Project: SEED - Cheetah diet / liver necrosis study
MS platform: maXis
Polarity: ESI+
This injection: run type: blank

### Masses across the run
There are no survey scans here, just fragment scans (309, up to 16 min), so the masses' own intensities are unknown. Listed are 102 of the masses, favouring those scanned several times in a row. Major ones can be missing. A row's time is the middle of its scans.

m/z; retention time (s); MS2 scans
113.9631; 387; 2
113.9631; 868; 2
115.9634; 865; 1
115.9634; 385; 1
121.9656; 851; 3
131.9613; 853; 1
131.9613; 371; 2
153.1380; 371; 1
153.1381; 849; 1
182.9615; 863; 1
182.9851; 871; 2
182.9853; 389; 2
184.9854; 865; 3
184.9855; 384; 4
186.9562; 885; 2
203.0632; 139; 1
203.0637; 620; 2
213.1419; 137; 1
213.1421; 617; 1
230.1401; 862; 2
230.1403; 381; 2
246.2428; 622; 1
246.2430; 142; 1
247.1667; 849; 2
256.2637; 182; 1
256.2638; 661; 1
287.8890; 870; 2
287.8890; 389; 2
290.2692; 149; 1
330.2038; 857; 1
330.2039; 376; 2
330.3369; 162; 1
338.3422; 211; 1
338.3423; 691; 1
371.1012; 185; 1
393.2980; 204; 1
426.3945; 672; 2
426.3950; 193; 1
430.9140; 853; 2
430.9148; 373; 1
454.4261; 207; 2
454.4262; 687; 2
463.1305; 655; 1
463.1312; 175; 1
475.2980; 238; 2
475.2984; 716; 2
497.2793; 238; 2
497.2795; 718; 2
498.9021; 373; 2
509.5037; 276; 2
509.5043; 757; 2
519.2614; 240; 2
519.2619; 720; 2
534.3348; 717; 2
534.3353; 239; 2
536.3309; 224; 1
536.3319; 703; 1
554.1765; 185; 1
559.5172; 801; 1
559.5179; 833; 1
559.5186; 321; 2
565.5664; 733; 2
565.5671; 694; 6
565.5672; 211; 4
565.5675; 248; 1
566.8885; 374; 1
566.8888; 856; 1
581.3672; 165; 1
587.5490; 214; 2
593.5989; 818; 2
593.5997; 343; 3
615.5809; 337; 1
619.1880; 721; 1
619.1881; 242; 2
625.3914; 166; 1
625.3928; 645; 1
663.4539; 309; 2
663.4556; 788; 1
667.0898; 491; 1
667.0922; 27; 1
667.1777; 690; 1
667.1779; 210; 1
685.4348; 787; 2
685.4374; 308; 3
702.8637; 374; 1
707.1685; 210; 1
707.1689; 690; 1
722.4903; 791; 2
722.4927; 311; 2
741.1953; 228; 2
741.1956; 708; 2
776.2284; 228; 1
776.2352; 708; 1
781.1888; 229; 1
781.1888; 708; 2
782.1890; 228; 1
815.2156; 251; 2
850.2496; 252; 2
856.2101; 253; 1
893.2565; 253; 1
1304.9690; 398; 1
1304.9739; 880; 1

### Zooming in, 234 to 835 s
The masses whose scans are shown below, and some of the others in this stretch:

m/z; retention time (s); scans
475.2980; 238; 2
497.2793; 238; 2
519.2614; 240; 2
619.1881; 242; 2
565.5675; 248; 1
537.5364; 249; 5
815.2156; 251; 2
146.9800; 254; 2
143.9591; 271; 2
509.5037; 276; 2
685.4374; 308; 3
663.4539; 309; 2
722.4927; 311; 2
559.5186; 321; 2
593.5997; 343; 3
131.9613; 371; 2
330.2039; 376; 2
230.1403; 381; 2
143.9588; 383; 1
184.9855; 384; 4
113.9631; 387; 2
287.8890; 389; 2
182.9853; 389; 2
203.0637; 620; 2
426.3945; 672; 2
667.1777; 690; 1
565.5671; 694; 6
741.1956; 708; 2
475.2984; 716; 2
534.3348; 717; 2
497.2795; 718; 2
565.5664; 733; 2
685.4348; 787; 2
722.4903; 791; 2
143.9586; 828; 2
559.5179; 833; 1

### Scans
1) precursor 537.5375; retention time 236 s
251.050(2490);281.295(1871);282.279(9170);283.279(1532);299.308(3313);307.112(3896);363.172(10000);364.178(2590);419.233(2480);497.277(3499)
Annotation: The ion is C34H69N2O2+. Much of the strong signal is not assigned to this ion.

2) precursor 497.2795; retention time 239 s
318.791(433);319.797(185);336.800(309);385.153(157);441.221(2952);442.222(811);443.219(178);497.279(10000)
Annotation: The ion is C28H43NaO4P+. This ion alone may not settle the call.

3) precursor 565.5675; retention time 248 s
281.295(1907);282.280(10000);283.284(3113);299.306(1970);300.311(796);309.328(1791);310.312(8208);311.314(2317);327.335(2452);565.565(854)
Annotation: [M+H]+ of C36H72N2O2; a weak lead is N-[2-(hexadecanoylamino)ethyl]octadecanamide, CCCCCCCCCCCCCCCCCC(=O)NCCNC(=O)CCCCCCCCCCCCCCC or something close to it. Likely class: Fatty Acyls.
Chance of each structure for C36H72N2O2 [M+H]+:
N-[2-(hexadecanoylamino)ethyl]octadecanamide, CCCCCCCCCCCCCCCCCC(=O)NCCNC(=O)CCCCCCCCCCCCCCC: 0.43
something else: 0.57
Peak formulas, by exact mass:
281.295 C18H37N2+
282.280 C18H36NO+
299.306 C18H39N2O+
309.328 C20H41N2+
310.312 C20H40NO+
327.335 C20H43N2O+
565.565 C36H73N2O2+ (precursor)

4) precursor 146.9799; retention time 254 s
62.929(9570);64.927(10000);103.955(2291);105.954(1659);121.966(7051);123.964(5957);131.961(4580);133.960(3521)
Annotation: Likely inorganic or metal-containing ion.

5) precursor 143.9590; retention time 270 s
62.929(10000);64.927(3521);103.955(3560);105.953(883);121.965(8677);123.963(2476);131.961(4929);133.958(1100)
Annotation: Likely inorganic or metal-containing ion.

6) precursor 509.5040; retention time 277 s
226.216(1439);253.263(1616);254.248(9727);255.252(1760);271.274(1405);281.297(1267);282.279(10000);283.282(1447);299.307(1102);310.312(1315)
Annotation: [M+H]+ of C32H64N2O2; a weak lead is N-[2-(tetradecanoylamino)ethyl]hexadecanamide, CCCCCCCCCCCCCCCC(=O)NCCNC(=O)CCCCCCCCCCCCC or something close to it. Likely class: Fatty Acyls.
Chance of each structure for C32H64N2O2 [M+H]+:
N-[2-(tetradecanoylamino)ethyl]hexadecanamide, CCCCCCCCCCCCCCCC(=O)NCCNC(=O)CCCCCCCCCCCCC: 0.32
something else: 0.68
Peak formulas, by exact mass:
226.216 C14H28NO+
253.263 C16H33N2+
254.248 C16H32NO+
271.274 C16H35N2O+
282.279 C18H36NO+
299.307 C18H39N2O+
310.312 C20H40NO+ (C12H25NO lost)

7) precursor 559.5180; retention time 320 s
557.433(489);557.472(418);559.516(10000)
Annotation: The ion is C34H68N2NaO2+. This ion alone may not settle the call.

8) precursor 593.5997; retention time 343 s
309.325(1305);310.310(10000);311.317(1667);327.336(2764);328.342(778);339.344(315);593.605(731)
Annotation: [M+H]+ of C38H76N2O2; a weak lead is CCCCCCCCCCCCCCCCCC(=O)NCCNC(=O)CCCCCCCCCCCCCCCCC or something close to it. Likely class: Fatty Acyls.
Chance of each structure for C38H76N2O2 [M+H]+:
CCCCCCCCCCCCCCCCCC(=O)NCCNC(=O)CCCCCCCCCCCCCCCCC: 0.44
something else: 0.56
Peak formulas, by exact mass:
309.325 C20H41N2+
310.310 C20H40NO+
327.336 C20H43N2O+
593.605 C38H77N2O2+ (precursor)

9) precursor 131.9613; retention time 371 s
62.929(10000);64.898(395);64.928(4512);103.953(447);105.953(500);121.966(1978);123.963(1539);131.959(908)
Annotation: Likely inorganic or metal-containing ion.

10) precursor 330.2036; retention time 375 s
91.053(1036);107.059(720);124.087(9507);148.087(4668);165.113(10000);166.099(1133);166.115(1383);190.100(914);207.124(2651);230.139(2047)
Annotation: Not annotated.

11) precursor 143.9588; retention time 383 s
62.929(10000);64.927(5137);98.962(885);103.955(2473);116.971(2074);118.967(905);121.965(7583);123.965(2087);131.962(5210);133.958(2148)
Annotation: Likely inorganic or metal-containing ion.

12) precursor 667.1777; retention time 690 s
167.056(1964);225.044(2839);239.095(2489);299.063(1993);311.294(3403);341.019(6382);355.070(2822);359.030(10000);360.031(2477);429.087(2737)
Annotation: Likely siloxane background ion.

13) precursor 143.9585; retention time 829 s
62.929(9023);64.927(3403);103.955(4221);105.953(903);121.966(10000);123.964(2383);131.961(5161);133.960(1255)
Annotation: Likely inorganic or metal-containing ion.

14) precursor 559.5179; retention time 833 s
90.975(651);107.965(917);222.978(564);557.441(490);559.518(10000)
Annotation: Likely inorganic or metal-containing ion.

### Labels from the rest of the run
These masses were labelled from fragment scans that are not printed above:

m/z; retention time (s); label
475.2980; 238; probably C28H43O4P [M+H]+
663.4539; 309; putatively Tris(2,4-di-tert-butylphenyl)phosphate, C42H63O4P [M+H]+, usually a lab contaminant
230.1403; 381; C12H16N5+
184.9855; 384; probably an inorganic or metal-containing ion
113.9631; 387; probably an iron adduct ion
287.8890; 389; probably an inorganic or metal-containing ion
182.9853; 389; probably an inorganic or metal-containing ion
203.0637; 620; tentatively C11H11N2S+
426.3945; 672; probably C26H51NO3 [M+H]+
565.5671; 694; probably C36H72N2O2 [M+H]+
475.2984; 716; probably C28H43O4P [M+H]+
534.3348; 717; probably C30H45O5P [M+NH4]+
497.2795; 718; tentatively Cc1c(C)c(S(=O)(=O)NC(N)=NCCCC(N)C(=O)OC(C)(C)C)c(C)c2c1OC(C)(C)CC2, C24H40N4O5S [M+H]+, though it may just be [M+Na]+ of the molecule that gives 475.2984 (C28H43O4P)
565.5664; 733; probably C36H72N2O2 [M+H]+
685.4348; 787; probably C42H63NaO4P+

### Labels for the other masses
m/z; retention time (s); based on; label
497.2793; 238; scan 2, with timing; probably [M+Na]+ of the molecule that gives 475.2980 (C28H43O4P)
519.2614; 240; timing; probably [M+2Na-H]+ of the molecule that gives 475.2980 (C28H43O4P)
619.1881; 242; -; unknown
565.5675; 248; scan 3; tentatively N-[2-(hexadecanoylamino)ethyl]octadecanamide or an isomer, C36H72N2O2 [M+H]+, usually a lab contaminant
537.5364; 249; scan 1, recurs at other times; probably C34H69N2O2+ (the spectrum may be mixed) (perhaps background, or a peak's tail)
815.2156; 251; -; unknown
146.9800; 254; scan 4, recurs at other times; probably an inorganic or metal-containing ion (perhaps background, or a peak's tail)
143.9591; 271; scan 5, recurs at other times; probably an inorganic or metal-containing ion (perhaps background, or a peak's tail)
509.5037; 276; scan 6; tentatively N-[2-(tetradecanoylamino)ethyl]hexadecanamide or an isomer, C32H64N2O2 [M+H]+, usually a lab contaminant
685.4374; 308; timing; probably [M+Na]+ of the molecule that gives 663.4539 (putatively Tris(2,4-di-tert-butylphenyl)phosphate), usually a lab contaminant
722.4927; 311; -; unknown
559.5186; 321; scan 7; probably C34H68N2NaO2+
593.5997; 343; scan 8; tentatively CCCCCCCCCCCCCCCCCC(=O)NCCNC(=O)CCCCCCCCCCCCCCCCC or an isomer, C38H76N2O2 [M+H]+, usually a lab contaminant
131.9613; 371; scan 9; probably an inorganic or metal-containing ion
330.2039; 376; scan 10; unknown
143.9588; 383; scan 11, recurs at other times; probably an inorganic or metal-containing ion (perhaps background, or a peak's tail)
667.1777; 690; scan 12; probably a siloxane background ion
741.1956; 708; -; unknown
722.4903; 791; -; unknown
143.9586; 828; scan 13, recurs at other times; probably an inorganic or metal-containing ion (perhaps background, or a peak's tail)
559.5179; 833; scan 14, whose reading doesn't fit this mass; unknown

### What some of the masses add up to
- At 238 s, 3 masses probably come from one molecule, C28H43O4P: 475.2980 [M+H]+, 497.2793 [M+Na]+ and 519.2614 [M+2Na-H]+.
- At 309 s, 2 masses probably come from one molecule, putatively Tris(2,4-di-tert-butylphenyl)phosphate (C42H63O4P), usually a lab contaminant: 663.4539 [M+H]+ and 685.4374 [M+Na]+.